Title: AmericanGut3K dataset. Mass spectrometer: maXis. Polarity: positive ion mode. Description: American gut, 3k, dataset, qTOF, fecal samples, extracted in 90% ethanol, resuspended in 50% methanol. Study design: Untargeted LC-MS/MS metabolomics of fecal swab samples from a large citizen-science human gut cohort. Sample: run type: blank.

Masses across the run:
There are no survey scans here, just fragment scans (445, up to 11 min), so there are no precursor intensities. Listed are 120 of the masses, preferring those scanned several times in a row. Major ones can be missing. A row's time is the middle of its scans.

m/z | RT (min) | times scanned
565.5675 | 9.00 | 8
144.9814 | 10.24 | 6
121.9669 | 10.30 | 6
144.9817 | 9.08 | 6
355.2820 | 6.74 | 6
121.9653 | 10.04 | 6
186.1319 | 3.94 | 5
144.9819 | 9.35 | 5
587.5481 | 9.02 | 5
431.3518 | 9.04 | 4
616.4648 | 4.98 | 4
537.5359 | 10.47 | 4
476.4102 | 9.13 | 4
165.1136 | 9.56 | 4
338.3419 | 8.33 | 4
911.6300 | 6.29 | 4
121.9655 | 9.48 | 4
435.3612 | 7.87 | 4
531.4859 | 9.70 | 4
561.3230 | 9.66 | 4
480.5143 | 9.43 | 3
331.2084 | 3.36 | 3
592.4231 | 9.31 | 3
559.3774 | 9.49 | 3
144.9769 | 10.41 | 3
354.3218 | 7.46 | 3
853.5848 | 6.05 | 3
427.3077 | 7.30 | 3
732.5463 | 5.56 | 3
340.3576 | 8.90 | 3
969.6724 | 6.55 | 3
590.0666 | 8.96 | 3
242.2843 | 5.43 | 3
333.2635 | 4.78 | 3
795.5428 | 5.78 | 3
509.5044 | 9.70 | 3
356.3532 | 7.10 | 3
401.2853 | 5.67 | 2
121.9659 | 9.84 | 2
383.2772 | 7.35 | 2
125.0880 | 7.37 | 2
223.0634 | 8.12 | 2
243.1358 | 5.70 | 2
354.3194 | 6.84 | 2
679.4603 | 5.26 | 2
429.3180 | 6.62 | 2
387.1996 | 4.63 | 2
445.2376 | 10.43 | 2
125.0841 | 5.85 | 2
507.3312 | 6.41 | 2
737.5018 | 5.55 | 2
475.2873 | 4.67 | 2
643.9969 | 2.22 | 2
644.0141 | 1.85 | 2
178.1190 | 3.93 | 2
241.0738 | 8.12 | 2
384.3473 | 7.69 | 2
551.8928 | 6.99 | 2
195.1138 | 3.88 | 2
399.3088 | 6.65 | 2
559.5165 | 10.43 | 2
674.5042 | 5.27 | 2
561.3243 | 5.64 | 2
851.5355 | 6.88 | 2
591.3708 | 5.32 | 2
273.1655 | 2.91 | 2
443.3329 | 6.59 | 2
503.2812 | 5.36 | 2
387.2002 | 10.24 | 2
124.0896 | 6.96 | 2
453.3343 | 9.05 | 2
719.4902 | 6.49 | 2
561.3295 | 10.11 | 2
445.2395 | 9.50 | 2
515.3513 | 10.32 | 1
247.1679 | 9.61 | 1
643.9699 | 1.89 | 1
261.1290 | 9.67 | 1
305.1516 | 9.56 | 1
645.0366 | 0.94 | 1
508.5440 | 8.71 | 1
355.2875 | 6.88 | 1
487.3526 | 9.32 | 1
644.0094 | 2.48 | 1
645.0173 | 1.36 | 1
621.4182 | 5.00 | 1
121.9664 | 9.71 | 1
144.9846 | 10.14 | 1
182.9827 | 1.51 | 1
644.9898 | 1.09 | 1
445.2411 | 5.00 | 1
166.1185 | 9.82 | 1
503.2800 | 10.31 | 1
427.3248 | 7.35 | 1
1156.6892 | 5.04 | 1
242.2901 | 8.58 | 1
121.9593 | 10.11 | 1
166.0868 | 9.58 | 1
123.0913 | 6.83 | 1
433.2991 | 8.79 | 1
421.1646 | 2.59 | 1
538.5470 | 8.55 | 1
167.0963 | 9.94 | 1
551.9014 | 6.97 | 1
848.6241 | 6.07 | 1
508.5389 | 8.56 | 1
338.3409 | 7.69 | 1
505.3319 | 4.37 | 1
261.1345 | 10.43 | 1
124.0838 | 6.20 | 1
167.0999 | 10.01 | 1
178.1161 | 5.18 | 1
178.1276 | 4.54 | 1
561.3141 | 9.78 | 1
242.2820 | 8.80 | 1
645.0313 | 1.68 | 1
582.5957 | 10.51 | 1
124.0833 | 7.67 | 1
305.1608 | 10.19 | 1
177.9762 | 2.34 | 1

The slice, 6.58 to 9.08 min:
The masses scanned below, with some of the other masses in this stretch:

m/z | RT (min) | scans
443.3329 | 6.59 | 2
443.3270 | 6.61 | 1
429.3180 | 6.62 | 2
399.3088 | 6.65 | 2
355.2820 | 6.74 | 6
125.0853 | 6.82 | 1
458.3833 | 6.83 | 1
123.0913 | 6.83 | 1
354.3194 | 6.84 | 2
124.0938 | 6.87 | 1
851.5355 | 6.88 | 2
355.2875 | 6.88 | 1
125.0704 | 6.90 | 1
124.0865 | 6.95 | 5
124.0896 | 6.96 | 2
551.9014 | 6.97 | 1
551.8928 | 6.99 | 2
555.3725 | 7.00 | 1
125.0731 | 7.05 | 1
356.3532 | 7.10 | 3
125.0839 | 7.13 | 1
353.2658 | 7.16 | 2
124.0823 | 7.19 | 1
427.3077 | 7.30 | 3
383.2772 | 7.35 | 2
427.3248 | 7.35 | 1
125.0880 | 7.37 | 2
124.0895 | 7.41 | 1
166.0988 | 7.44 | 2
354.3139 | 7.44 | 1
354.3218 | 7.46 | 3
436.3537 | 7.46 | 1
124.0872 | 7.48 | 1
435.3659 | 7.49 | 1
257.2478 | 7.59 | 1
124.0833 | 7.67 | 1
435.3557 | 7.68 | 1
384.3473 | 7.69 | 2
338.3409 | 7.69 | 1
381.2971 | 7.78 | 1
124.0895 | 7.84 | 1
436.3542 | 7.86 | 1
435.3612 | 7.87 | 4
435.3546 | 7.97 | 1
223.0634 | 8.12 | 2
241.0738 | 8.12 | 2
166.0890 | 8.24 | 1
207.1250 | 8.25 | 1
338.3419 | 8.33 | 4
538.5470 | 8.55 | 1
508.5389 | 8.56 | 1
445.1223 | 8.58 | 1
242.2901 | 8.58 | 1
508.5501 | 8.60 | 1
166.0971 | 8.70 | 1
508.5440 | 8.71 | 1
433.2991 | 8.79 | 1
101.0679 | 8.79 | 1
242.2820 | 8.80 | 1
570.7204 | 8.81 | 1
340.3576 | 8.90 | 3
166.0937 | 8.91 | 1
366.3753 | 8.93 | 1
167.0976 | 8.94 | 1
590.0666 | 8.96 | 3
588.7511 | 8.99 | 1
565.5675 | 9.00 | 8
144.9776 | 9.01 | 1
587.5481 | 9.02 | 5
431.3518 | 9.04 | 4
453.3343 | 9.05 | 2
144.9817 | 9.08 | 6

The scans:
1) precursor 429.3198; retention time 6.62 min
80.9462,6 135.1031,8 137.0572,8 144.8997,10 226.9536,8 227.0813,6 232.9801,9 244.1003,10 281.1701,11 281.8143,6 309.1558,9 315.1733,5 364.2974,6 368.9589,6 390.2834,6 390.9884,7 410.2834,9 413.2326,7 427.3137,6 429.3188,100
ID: Ion formula probably C24H45O6+. A better scan would help confirm this.

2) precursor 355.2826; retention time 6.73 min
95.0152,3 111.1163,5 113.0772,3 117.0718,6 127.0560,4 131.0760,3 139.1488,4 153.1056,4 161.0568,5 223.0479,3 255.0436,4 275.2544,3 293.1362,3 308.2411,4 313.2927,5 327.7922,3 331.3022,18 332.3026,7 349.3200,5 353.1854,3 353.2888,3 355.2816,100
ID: Ion formula probably C21H39O4+. A better scan would help confirm this.

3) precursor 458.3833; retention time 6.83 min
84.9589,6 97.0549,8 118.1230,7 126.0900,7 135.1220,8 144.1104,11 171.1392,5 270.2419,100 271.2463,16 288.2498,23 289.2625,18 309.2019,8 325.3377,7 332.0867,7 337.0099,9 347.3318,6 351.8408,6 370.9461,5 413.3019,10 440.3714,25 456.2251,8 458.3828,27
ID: A weak lead: Cer 26:1;O4, C26H51NO5, [M+H]+.
Peak assignments:
- 118.1230 = C6H16NO+
- 270.2419 = C16H32NO2+ loss of C10H20O3
- 347.3318 = C24H43O+
- 440.3714 = C26H50NO4+ loss of H2O
- 458.3828 = precursor

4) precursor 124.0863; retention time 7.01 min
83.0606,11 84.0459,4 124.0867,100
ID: Ion formula C6H10N3+; adduct and structure open. Likely class: Diazines. A better scan would help confirm this.
Peak assignments:
- 83.0606 = C4H7N2+ loss of C2H3N
- 124.0867 = precursor

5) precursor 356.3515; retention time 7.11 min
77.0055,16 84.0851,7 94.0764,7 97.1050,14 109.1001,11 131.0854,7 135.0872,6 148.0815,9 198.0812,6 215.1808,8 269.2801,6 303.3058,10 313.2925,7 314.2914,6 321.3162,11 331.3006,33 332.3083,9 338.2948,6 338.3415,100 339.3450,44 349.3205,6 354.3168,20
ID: Ion C22H46NO2+, likely [M+H]+ of C22H45NO2; structure open. Much of the strong signal is not assigned to this ion.

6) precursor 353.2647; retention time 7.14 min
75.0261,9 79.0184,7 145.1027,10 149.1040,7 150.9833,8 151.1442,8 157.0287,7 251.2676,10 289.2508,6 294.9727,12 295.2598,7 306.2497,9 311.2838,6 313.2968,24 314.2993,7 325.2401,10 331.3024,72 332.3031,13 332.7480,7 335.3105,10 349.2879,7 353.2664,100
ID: Ion formula probably C19H38NaO4+. Another ion of the same compound would help confirm this. Much of the strong signal is not assigned to this ion.

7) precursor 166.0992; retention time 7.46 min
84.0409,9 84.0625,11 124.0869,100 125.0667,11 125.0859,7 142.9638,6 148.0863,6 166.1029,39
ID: Ion C8H12N3O+, likely [M+H]+ of C8H11N3O; structure open.
Peak assignments:
- 124.0869 = C6H10N3+ loss of C2H2O
- 148.0863 = C8H10N3+ loss of H2O
Candidates for C8H11N3O [M+H]+, with the chance of each:
- CC(=O)Nc1ccc(C)c(N)n1 (in silico) 5%
- CC(=O)Nc1nc(N)ccc1C (in silico) 5%
- other 90%

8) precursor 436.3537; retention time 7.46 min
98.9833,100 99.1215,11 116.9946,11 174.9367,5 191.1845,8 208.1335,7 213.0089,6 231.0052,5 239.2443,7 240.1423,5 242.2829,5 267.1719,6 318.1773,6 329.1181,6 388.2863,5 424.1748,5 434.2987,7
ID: Ion formula probably C23H51NO4P+. A better scan would help confirm this.
Peak assignments:
- 98.9833 = H4O4P+
- 242.2829 = C16H36N+ loss of C7H15O4P
- 267.1719 = C12H28O4P+ loss of C11H23N

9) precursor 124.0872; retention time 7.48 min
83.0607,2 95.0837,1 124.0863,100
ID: Ion formula C6H10N3+; adduct and structure open. A better scan would help confirm this.
Peak assignments:
- 83.0607 = C4H7N2+ loss of C2H3N
- 124.0863 = precursor

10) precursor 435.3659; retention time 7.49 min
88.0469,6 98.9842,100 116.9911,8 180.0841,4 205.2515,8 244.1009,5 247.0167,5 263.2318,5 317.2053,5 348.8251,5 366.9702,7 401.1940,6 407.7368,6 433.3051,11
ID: Ion formula probably C24H51O6+. A better scan would help confirm this. Much of the strong signal is not assigned to this ion.

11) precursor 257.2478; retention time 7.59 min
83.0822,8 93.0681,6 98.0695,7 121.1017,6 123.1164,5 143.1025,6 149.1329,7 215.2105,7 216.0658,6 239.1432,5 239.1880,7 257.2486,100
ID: Ion formula C16H33O2+; adduct and structure open. A better scan would help confirm this.

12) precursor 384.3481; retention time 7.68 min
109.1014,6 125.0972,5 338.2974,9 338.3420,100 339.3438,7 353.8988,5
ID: Ion C23H46NO3+, likely [M+H]+ of C23H45NO3; structure open.
Peak assignments:
- 109.1014 = C8H13+
- 338.3420 = C22H44NO+ loss of CH2O2
Candidates for C23H45NO3 [M+H]+, with the chance of each:
- 5-(octadecylamino)-5-oxopentanoic acid, CCCCCCCCCCCCCCCCCCNC(=O)CCCC(=O)O 10%
- other 90%

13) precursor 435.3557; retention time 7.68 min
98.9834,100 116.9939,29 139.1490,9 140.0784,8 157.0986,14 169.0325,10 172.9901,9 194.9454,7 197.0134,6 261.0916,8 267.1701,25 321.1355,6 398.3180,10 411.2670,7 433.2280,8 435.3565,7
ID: Ion formula probably C24H48N2NaO3+. A better scan would help confirm this.
Candidates for C24H48N2O3 [M+Na]+, with the chance of each:
- 2-amino-6-(octadecanoylamino)hexanoic acid, CCCCCCCCCCCCCCCCCC(=O)NCCCCC(N)C(=O)O 33%
- other 67%

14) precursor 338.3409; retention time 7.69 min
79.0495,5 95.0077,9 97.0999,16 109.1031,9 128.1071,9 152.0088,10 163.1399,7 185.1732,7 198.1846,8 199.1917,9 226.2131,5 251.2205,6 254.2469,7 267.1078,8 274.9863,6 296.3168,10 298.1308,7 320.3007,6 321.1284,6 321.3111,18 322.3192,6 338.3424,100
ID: Ion C22H44NO+, likely [M+H]+ of C22H43NO; structure open.

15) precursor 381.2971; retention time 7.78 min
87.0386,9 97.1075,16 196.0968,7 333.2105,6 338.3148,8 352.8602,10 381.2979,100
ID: Ion formula probably C23H41O4+. A better scan would help confirm this.

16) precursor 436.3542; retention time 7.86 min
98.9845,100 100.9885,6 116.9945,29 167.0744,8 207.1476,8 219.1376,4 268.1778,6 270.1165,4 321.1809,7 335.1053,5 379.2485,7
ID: Ion formula probably C23H51NO4P+. A better scan would help confirm this.
Peak assignments:
- 98.9845 = H4O4P+

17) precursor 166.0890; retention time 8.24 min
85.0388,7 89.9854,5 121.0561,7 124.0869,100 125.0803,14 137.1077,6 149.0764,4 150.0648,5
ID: Unassigned.

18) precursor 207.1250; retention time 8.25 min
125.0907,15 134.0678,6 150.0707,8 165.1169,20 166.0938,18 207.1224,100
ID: Ion formula probably C10H15N4O+. A better scan would help confirm this.

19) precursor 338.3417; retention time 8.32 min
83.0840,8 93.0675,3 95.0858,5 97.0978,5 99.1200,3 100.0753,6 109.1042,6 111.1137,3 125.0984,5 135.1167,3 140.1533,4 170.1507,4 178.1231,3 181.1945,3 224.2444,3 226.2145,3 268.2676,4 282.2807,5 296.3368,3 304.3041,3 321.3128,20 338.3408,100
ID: A weak lead: FA 22:1 amide, C22H43NO, [M+H]+.

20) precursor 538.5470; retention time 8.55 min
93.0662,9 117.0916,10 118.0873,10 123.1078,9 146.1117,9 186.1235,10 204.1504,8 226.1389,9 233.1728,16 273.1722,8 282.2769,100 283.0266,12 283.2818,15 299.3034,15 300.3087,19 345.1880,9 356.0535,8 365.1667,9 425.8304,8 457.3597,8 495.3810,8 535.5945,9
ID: Low-mass fragments fit 117.0916 C6H13O2+.

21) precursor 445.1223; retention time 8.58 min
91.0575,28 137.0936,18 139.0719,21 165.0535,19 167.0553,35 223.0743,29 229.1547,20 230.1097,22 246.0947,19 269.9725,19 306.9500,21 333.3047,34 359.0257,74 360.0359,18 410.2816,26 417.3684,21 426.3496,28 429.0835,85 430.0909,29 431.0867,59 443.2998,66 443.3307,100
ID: Ion formula probably C20H26KN2O5S+. A better scan would help confirm this.

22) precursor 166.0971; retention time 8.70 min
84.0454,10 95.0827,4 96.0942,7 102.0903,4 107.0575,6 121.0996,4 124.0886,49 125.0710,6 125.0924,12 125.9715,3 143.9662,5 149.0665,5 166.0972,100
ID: Ion formula probably C8H12N3O+. A better scan would help confirm this.

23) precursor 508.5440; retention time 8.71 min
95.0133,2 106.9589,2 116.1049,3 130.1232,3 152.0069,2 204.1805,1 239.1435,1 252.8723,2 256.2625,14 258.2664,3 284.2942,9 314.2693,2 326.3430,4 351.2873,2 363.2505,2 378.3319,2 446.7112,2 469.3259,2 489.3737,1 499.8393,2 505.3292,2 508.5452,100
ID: Ion C34H70NO+, likely [M+H]+ of C34H69NO; structure open.
Peak assignments:
- 130.1232 = C7H16NO+
- 256.2625 = C16H34NO+
- 284.2942 = C18H38NO+
- 326.3430 = C21H44NO+ loss of C13H26
- 508.5452 = precursor
Candidates for C34H69NO [M+H]+, with the chance of each:
- N-octadecylhexadecanamide, CCCCCCCCCCCCCCCCCCNC(=O)CCCCCCCCCCCCCCC 45%
- N-hexadecyloctadecanamide, CCCCCCCCCCCCCCCCCC(=O)NCCCCCCCCCCCCCCCC 11%
- other 44%

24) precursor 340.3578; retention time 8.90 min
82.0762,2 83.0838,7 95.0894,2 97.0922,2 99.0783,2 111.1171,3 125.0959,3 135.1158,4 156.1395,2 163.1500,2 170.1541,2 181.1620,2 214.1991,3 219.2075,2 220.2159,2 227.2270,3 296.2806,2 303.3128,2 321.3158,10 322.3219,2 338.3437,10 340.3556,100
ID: Ion formula probably C22H46NO+. A better scan would help confirm this.

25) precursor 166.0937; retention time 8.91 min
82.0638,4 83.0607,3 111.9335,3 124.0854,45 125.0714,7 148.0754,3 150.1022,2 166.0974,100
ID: Low-mass fragments fit 83.0607 C4H7N2+.

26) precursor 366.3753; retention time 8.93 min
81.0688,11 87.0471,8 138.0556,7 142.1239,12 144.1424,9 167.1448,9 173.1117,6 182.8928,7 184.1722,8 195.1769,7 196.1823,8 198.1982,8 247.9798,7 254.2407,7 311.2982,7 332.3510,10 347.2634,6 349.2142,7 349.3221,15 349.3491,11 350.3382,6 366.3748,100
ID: Ion formula C24H48NO+; adduct and structure open. A better scan would help confirm this.

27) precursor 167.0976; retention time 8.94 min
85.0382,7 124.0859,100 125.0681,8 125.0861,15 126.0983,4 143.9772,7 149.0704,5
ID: Neutral losses: C2H2O to 125.0861.

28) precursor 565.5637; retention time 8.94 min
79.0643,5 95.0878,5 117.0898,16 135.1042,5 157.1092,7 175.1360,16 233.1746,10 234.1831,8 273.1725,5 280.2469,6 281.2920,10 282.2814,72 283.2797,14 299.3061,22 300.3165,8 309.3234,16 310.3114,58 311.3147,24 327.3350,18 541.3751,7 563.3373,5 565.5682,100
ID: Ion formula probably C36H73N2O2+. A better scan would help confirm this.

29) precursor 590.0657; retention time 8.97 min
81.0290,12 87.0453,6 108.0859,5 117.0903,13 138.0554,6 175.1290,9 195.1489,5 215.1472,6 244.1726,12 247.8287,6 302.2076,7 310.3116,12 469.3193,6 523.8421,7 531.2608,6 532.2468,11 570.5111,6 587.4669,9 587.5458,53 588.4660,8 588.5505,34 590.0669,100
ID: Likely inorganic or metal-containing ion. A better scan would help confirm this.

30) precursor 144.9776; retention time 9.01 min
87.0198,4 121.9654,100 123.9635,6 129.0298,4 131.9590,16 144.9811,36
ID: Likely inorganic or metal-containing ion.

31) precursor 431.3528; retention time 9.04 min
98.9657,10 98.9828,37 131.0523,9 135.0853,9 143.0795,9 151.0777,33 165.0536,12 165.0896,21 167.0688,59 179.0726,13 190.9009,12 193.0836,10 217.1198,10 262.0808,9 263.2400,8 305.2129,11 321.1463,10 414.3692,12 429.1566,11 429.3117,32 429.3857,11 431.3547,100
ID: Not annotated.

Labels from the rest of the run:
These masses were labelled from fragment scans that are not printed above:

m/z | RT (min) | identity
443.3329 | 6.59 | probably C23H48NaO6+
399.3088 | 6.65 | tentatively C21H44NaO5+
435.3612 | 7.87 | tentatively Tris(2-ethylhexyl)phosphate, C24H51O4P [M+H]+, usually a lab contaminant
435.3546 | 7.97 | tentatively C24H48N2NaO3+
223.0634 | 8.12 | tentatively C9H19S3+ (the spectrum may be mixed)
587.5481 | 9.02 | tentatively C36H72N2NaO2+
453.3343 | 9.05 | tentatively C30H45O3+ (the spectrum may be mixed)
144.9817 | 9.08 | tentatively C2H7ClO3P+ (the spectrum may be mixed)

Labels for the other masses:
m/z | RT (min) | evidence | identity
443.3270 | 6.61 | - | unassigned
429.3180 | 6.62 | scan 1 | tentatively C24H45O6+
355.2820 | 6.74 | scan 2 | tentatively C21H39O4+
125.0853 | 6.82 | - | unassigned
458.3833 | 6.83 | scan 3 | tentatively Cer 26:1;O4, C26H51NO5 [M+H]+
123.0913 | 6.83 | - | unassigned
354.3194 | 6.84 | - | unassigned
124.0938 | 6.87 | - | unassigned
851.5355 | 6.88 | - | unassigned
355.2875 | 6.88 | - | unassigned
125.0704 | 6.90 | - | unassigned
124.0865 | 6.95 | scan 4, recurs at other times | probably C6H10N3+ (perhaps background, or a peak's tail)
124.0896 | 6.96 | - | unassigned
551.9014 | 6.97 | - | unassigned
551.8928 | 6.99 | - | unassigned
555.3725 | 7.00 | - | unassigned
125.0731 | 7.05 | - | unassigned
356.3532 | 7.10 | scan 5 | probably C22H45NO2 [M+H]+ (the spectrum may be mixed)
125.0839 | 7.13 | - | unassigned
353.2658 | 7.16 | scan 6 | tentatively C19H38NaO4+ (the spectrum may be mixed)
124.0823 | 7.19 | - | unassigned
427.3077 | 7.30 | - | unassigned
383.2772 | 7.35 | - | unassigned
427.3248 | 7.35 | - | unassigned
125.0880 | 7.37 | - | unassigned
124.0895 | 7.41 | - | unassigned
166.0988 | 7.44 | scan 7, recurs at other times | probably C8H11N3O [M+H]+ (perhaps background, or a peak's tail)
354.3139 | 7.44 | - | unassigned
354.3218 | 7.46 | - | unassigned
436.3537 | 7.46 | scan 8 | tentatively C23H51NO4P+
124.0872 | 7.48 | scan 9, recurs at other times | probably C6H10N3+ (perhaps background, or a peak's tail)
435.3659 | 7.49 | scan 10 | tentatively C24H51O6+ (the spectrum may be mixed)
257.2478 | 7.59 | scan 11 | probably C16H33O2+
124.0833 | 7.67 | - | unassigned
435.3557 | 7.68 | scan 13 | tentatively C24H48N2NaO3+
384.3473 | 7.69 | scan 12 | probably C23H45NO3 [M+H]+
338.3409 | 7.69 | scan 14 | probably C22H43NO [M+H]+
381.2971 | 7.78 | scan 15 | tentatively C23H41O4+
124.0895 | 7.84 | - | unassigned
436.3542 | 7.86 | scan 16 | tentatively C23H51NO4P+
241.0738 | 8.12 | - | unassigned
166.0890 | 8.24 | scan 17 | unassigned
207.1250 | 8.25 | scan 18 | tentatively C10H15N4O+
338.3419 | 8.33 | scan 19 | tentatively FA 22:1 amide, C22H43NO [M+H]+, usually a lab contaminant
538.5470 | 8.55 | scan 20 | unassigned
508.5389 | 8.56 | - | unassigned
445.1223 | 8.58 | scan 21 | tentatively C20H26KN2O5S+
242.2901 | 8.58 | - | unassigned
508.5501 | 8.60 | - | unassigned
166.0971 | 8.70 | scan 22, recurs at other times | tentatively C8H12N3O+ (perhaps background, or a peak's tail)
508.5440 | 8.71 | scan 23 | probably C34H69NO [M+H]+
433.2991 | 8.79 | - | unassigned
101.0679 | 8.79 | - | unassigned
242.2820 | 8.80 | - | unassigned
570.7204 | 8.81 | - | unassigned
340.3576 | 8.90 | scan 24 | tentatively C22H46NO+
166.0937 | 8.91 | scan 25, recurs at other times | unassigned (perhaps background, or a peak's tail)
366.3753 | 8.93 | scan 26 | probably C24H48NO+
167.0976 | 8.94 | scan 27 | unassigned
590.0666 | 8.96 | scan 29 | probably an inorganic or metal-containing ion
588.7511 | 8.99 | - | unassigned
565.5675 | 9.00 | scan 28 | tentatively C36H73N2O2+
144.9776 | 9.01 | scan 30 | probably an inorganic or metal-containing ion
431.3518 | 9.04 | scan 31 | unassigned